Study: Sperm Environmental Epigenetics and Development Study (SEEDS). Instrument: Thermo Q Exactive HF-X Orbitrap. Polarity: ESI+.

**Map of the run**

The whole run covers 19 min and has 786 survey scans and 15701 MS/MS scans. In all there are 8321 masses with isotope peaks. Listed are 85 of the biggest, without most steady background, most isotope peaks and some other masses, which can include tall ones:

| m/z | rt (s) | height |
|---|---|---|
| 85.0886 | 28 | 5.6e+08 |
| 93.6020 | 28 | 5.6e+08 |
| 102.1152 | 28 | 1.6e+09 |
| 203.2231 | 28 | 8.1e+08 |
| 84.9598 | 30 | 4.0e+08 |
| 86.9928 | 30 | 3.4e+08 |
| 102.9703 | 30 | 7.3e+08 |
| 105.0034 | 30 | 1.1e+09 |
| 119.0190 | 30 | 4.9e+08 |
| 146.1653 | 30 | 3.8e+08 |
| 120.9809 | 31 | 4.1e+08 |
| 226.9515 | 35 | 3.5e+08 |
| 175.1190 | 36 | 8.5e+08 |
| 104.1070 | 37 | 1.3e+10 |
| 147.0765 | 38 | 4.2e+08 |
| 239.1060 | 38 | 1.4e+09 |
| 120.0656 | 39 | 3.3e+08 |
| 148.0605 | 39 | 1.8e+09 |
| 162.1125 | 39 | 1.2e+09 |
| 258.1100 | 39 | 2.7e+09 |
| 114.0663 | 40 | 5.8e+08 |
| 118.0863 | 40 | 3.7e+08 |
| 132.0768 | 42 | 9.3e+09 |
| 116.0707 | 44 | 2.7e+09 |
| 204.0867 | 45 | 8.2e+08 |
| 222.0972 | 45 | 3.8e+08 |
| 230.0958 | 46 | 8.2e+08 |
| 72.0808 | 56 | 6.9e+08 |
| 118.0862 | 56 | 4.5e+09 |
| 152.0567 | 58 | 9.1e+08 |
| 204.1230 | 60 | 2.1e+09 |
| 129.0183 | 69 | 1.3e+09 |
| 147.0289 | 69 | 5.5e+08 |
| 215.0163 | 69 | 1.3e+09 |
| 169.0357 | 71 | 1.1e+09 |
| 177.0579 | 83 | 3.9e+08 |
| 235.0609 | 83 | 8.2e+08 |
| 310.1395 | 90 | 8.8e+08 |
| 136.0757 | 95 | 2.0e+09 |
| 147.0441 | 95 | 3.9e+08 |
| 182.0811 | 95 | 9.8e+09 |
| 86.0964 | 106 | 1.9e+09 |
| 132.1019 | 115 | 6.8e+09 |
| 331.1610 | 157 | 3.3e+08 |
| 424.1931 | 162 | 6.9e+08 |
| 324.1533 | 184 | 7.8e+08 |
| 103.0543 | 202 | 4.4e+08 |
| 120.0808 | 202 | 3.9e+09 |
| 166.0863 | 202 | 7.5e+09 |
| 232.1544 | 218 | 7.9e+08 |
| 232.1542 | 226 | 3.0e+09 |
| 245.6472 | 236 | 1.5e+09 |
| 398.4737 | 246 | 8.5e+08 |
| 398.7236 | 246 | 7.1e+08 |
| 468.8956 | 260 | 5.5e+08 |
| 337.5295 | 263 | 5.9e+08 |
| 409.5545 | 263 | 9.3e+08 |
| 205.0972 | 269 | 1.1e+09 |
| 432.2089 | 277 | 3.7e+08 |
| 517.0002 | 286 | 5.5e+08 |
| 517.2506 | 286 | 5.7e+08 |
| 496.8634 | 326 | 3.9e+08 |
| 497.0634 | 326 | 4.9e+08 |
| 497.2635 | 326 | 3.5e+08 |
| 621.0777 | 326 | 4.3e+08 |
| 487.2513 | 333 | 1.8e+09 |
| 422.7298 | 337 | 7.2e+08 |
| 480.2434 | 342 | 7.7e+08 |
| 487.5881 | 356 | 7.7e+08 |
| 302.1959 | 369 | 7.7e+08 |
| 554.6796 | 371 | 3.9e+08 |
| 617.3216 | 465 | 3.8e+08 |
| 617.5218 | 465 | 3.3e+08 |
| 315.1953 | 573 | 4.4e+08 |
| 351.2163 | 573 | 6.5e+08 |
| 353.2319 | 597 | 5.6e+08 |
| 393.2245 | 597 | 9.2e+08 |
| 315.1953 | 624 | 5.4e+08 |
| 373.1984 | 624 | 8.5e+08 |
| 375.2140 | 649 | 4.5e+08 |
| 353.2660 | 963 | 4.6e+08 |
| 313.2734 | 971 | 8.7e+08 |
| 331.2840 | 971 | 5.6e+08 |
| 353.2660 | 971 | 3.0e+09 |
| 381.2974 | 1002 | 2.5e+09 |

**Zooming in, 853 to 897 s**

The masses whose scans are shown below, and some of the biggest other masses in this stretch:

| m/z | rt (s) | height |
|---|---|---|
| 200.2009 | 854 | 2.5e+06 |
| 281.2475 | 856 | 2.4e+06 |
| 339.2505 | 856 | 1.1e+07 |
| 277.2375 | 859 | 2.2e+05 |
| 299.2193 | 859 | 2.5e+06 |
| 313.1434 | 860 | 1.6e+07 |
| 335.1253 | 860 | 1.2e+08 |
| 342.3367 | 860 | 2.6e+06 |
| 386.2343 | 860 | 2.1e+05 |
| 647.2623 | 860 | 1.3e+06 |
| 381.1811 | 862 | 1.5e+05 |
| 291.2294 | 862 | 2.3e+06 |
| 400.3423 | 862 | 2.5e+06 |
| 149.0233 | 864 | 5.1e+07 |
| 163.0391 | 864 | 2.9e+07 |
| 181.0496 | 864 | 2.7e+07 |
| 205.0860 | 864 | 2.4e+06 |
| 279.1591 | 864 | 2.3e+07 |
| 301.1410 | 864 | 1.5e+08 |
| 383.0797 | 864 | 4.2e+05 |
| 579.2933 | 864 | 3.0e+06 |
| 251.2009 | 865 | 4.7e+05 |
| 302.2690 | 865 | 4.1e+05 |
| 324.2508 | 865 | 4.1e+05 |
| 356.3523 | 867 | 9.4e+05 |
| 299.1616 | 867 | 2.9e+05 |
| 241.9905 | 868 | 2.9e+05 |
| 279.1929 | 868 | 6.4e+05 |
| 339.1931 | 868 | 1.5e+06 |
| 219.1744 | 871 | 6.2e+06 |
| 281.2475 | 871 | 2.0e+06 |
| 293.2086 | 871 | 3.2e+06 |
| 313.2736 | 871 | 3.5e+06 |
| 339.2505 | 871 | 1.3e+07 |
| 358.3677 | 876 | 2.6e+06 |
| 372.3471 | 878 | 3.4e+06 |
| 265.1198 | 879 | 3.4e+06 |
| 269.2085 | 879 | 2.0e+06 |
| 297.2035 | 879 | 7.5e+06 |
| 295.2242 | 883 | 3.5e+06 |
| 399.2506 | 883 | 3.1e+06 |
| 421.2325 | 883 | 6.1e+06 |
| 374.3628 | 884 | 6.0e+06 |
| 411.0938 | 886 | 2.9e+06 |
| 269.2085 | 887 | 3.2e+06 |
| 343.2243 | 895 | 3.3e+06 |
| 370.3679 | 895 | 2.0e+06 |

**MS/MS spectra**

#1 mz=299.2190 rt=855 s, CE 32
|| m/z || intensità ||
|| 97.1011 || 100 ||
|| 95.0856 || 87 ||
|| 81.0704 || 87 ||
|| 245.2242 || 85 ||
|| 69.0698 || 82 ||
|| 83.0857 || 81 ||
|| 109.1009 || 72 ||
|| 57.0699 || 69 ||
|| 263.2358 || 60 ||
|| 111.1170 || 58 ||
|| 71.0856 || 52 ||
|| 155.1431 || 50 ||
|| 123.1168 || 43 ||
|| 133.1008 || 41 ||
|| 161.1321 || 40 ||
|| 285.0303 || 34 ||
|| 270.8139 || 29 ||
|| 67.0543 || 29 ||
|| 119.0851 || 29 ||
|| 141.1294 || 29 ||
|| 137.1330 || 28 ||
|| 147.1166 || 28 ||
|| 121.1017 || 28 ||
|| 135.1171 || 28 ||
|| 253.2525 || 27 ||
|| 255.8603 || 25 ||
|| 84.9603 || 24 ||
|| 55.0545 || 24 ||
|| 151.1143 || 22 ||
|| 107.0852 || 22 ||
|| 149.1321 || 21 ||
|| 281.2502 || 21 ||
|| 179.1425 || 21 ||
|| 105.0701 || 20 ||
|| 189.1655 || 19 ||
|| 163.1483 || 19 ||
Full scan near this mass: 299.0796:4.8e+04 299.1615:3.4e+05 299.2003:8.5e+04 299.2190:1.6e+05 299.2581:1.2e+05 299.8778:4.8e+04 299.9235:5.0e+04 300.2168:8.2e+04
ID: Small ions: 97.1011 C7H13+, 95.0856 C7H11+, 83.0857 C6H11+, 81.0704 C6H9+, 69.0698 C5H9+. The spectrum may be mixed.

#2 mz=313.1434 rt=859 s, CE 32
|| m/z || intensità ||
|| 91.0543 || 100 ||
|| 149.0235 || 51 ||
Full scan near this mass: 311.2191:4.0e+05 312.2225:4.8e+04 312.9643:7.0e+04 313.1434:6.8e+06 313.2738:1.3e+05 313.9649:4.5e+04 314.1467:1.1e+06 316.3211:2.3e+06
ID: Assigned product ions: 149.0235 C8H5O3+, 91.0543 C7H7+. Benzyl butyl phthalate, CCCCOC(=O)c1ccccc1C(=O)OCc1ccccc1 or a close isomer (C19H20O4, [M+H]+).

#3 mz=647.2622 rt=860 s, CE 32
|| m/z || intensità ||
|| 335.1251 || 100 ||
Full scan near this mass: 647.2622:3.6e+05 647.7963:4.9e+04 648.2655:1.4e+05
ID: Elutes with scan 2, and the two masses fit one molecule, C19H20O4, as [M+H]+ there and [2M+Na]+ here. So this ion is probably C38H40NaO8+.

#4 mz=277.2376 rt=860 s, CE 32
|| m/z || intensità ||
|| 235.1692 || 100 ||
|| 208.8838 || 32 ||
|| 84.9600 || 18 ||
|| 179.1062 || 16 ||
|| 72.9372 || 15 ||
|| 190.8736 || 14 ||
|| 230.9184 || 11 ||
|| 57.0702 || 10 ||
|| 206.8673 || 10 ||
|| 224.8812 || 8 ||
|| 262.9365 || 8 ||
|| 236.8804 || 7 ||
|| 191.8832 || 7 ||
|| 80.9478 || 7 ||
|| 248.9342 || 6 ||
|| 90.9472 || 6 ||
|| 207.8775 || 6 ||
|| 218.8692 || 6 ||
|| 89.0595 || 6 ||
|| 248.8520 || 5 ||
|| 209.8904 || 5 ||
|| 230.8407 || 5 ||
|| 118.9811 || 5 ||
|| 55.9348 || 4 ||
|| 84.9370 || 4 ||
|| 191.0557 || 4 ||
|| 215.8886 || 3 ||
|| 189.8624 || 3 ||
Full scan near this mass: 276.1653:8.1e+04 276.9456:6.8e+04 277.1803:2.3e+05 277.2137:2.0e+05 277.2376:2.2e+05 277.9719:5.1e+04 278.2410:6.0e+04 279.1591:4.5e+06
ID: Small ions: 89.0595 C4H9O2+, 57.0702 C4H9+. The spectrum may be mixed.

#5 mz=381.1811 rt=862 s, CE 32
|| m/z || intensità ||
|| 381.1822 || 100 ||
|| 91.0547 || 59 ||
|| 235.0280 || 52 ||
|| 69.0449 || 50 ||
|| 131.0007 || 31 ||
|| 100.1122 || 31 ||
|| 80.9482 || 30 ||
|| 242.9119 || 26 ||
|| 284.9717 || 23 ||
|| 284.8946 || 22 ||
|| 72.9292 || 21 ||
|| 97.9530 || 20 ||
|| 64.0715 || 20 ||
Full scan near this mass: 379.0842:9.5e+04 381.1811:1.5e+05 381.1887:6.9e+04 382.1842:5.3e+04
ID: Fragments: 100.1122 C6H14N+, 91.0547 C7H7+, 69.0449 C3H5N2+. Ion formula probably C22H25N2O4+.

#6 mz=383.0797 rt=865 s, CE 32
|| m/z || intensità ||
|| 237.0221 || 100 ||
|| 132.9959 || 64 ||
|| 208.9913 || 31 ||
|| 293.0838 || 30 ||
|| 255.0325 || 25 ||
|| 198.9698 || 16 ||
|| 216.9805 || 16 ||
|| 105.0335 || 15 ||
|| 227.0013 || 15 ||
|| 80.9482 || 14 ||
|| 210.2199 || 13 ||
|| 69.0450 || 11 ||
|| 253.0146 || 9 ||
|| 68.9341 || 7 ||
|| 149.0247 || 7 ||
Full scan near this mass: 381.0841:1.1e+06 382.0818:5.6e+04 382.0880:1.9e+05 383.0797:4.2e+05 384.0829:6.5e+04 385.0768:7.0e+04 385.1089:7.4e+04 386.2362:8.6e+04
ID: Losses from the precursor: C6H10O4 to 237.0221. Formula candidates: C17H19O8S+ 0.71.

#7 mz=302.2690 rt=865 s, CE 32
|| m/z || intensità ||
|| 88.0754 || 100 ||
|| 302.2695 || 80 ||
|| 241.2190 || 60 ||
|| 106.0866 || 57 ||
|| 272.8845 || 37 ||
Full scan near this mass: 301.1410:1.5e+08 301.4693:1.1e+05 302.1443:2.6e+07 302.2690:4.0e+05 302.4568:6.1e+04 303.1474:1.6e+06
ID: Ion formula probably C17H36NO3+. The spectrum may be mixed.
Structure candidates for C17H35NO3 [M+H]+, most likely first:
  2-(2-hydroxyethylamino)ethyl tridecanoate, CCCCCCCCCCCCC(=O)OCCNCCO 0.07
  N,N-bis(2-hydroxyethyl)tridecanamide, CCCCCCCCCCCCC(=O)N(CCO)CCO 0.04
  something else 0.89

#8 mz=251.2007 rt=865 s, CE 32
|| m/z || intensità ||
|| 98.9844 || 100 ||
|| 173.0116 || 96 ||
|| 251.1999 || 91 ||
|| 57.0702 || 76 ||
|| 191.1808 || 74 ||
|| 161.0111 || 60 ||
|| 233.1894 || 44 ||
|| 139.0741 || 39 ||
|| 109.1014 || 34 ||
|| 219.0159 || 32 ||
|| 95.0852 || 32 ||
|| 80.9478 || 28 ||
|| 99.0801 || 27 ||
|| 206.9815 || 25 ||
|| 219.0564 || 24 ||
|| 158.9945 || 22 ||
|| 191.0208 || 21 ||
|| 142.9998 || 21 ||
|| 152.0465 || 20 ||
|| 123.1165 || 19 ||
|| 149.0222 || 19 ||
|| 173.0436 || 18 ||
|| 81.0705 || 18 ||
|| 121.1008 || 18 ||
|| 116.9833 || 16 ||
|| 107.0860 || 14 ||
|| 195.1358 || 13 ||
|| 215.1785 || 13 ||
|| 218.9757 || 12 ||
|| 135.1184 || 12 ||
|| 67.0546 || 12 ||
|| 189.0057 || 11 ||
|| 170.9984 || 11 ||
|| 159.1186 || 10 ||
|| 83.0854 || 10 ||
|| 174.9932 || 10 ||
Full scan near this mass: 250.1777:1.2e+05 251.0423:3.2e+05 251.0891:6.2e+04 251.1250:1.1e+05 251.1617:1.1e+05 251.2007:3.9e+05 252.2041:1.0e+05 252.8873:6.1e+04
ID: Losses from the precursor: H2O to 233.1894, C2H4O2 to 191.1808. Composition C16H27O2+; not identified further. Another ion of the same compound would help confirm this. The spectrum may be mixed.

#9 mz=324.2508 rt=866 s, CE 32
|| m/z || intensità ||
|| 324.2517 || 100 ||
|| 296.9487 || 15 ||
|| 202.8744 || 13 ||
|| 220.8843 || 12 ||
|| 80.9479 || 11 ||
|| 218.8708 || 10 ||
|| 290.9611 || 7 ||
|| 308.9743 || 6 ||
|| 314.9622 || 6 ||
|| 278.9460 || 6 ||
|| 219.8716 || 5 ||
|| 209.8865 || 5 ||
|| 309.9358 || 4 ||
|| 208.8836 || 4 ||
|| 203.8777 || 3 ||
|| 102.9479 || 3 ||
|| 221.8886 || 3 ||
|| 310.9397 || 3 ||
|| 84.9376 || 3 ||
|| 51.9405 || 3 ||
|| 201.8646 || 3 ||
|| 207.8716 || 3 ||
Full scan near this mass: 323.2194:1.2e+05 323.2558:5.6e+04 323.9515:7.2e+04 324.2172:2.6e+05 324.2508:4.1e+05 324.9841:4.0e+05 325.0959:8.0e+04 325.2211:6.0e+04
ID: Composition C17H35NNaO3+; not identified further. Another ion of the same compound would help confirm this. The spectrum may be mixed.

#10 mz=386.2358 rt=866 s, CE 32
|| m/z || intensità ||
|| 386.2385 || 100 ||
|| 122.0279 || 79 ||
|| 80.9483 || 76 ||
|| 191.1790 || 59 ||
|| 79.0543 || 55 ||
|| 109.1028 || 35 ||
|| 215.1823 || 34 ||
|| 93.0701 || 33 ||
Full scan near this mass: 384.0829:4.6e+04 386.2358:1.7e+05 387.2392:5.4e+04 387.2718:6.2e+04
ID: Composition C20H36NO4S+; not identified further. A better scan would help confirm this.

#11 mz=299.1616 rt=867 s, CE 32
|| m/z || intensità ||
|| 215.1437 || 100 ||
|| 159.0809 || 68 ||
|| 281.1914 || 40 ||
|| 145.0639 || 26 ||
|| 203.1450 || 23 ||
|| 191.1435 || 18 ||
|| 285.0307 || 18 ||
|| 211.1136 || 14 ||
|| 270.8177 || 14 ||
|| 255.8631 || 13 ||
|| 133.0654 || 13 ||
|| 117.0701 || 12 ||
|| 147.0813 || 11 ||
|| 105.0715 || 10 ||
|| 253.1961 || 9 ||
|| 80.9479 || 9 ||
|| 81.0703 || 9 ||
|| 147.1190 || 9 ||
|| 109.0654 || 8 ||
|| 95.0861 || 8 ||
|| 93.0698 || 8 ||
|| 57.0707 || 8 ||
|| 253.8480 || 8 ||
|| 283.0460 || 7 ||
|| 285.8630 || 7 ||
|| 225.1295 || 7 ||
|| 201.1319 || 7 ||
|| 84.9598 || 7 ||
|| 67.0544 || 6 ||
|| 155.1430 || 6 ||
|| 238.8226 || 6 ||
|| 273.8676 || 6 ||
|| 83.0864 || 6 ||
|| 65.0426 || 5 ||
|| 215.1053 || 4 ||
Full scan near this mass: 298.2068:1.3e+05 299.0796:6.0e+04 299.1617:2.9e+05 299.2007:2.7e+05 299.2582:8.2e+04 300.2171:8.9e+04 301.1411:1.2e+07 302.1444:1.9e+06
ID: Composition C17H24NaO3+; not identified further. Another ion of the same compound would help confirm this.

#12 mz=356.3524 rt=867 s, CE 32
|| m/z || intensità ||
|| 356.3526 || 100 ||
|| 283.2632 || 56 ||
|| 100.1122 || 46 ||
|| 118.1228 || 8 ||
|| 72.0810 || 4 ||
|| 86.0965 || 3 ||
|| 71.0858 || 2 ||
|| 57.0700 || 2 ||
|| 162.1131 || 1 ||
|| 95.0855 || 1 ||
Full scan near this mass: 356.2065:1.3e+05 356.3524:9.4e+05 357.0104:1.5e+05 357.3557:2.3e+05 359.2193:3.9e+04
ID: [M+H]+ of C22H45NO2; probably 2-(diethylamino)ethyl hexadecanoate, CCCCCCCCCCCCCCCC(=O)OCCN(CC)CC or a near isomer. Likely class: Fatty Acyls.

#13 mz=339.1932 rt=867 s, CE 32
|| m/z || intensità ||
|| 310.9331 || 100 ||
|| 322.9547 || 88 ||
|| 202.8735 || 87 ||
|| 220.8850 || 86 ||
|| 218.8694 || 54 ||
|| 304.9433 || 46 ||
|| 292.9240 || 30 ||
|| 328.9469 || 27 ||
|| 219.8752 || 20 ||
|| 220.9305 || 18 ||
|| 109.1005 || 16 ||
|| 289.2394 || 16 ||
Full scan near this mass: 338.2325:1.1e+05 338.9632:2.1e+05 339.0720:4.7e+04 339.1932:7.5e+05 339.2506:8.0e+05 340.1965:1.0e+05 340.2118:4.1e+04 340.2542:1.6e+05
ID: Composition C20H28NaO3+; not identified further. Another ion of the same compound would help confirm this. The spectrum may be mixed.

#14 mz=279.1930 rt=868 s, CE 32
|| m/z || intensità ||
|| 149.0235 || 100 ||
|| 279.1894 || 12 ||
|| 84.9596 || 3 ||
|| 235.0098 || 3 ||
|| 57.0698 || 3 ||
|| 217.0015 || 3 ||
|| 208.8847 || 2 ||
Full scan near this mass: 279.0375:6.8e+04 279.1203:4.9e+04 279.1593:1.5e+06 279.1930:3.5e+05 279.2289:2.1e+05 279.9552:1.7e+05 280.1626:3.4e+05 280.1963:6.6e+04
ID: Composition C15H28NaO3+; not identified further. Another ion of the same compound would help confirm this. The spectrum may be mixed.

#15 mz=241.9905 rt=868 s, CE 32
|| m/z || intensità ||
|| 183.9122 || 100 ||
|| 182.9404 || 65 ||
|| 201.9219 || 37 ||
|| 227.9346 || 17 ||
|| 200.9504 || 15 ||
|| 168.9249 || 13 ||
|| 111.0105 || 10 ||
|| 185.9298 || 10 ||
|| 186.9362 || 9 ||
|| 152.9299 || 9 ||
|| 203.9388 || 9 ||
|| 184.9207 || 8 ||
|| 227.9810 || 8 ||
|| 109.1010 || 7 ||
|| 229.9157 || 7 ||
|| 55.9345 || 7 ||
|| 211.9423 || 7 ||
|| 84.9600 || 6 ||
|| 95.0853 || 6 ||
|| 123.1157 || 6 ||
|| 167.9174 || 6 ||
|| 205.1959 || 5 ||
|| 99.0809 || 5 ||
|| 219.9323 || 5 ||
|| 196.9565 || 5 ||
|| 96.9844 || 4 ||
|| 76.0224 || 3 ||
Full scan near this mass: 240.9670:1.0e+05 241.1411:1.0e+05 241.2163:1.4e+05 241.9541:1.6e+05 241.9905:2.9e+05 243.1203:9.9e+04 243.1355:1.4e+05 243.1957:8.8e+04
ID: Reads as inorganic or metal-containing ion.

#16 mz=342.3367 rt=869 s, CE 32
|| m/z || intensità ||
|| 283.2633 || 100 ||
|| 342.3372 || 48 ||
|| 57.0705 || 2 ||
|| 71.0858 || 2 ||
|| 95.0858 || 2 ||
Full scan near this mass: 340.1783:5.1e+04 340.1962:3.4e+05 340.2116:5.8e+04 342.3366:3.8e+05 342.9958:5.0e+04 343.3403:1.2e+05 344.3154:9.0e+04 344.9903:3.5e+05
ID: Losses from the precursor: C3H9N to 283.2633. [M]+ of C21H44NO2; a weak lead is hexadecanoylcholine, CCCCCCCCCCCCCCCC(=O)OCC[N+](C)(C)C or something close to it.
Structure candidates for C21H44NO2 [M]+, most likely first:
  hexadecanoylcholine, CCCCCCCCCCCCCCCC(=O)OCC[N+](C)(C)C 0.41
  something else 0.59

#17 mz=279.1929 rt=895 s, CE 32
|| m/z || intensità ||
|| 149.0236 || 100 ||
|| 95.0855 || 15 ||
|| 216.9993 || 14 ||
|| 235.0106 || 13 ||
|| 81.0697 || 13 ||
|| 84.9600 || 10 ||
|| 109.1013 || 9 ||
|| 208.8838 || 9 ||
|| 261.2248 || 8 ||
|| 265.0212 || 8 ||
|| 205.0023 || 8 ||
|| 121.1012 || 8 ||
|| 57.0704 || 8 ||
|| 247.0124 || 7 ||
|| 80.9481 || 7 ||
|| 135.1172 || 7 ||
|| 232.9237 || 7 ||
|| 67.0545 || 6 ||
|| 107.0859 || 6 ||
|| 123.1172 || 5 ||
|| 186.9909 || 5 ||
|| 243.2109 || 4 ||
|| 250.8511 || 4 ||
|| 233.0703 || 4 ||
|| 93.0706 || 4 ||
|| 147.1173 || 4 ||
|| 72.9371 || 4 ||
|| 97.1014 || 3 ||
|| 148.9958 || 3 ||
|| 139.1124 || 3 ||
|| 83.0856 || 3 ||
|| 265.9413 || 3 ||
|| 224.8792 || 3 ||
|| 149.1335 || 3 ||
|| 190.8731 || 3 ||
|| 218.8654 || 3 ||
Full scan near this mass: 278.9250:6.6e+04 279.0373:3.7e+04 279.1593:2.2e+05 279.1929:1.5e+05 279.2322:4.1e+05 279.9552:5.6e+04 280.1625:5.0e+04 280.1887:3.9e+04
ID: Small ions: 109.1013 C8H13+, 95.0855 C7H11+, 81.0697 C6H9+, 67.0545 C5H7+, 57.0704 C4H9+. The spectrum may be mixed.

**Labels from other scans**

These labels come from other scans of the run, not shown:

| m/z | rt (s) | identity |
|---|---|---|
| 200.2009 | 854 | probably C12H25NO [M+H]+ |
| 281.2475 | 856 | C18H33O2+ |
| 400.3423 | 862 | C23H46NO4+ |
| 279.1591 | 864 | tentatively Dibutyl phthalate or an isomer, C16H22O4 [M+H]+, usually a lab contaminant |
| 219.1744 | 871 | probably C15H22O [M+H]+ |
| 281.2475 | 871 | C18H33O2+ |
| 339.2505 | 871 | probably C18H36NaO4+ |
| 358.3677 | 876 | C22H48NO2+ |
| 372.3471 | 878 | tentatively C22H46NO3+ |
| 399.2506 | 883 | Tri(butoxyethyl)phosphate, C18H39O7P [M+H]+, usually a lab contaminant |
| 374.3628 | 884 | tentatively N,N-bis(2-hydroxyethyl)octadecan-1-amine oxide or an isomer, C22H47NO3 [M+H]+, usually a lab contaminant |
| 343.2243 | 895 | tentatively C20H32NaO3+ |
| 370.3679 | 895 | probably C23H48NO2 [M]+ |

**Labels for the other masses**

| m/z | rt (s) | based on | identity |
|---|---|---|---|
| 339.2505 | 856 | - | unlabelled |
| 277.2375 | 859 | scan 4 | unlabelled |
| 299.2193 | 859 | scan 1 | unlabelled |
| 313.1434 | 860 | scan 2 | Benzyl butyl phthalate or an isomer, C19H20O4 [M+H]+, usually a lab contaminant |
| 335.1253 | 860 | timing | probably [M+Na]+ of the molecule that gives 313.1434 (Benzyl butyl phthalate or an isomer), usually a lab contaminant |
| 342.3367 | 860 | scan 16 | tentatively hexadecanoylcholine or an isomer, C21H44NO2 [M]+ |
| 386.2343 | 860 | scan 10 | probably C20H36NO4S+ |
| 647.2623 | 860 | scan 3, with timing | probably [2M+Na]+ of the molecule that gives 313.1434 (Benzyl butyl phthalate or an isomer), usually a lab contaminant |
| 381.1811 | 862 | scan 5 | tentatively C22H25N2O4+ |
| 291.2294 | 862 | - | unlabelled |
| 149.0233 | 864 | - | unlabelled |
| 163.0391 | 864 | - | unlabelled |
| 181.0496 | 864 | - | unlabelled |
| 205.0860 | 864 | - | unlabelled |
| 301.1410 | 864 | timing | probably [M+Na]+ of the molecule that gives 279.1591 (tentatively Dibutyl phthalate or an isomer), usually a lab contaminant |
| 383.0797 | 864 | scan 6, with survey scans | probably an isotope peak of 381.0842 |
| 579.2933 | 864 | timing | probably [2M+Na]+ of the molecule that gives 279.1591 (tentatively Dibutyl phthalate or an isomer), usually a lab contaminant |
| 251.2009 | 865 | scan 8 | probably C16H27O2+ (the spectrum may be mixed) |
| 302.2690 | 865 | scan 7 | tentatively C17H36NO3+ (the spectrum may be mixed) |
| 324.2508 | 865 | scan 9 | probably C17H35NNaO3+ (the spectrum may be mixed) |
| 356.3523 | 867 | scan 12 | likely 2-(diethylamino)ethyl hexadecanoate or an isomer, C22H45NO2 [M+H]+, usually a lab contaminant |
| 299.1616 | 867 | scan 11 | probably C17H24NaO3+ |
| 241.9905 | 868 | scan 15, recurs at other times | probably an inorganic or metal-containing ion (perhaps background, or a peak's tail) |
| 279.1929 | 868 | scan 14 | probably C15H28NaO3+ (the spectrum may be mixed) |
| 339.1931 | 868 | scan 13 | probably C20H28NaO3+ (the spectrum may be mixed) |
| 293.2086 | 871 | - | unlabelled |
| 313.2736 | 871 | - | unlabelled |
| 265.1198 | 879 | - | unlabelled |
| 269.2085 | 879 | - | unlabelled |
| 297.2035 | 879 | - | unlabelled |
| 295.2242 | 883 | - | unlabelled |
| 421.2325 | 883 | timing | probably [M+Na]+ of the molecule that gives 399.2506 (Tri(butoxyethyl)phosphate), usually a lab contaminant |
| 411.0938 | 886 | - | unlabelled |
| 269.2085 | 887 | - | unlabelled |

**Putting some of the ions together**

- At 860 s, 3 masses probably come from one molecule, Benzyl butyl phthalate or an isomer (C19H20O4), usually a lab contaminant: 313.1434 [M+H]+, 335.1253 [M+Na]+ and 647.2623 [2M+Na]+.
- At 864 s, 3 masses probably come from one molecule, tentatively Dibutyl phthalate or an isomer (C16H22O4), usually a lab contaminant: 279.1591 [M+H]+, 301.1410 [M+Na]+ and 579.2933 [2M+Na]+.
- At 883 s, 2 masses probably come from one molecule, Tri(butoxyethyl)phosphate (C18H39O7P), usually a lab contaminant: 399.2506 [M+H]+ and 421.2325 [M+Na]+.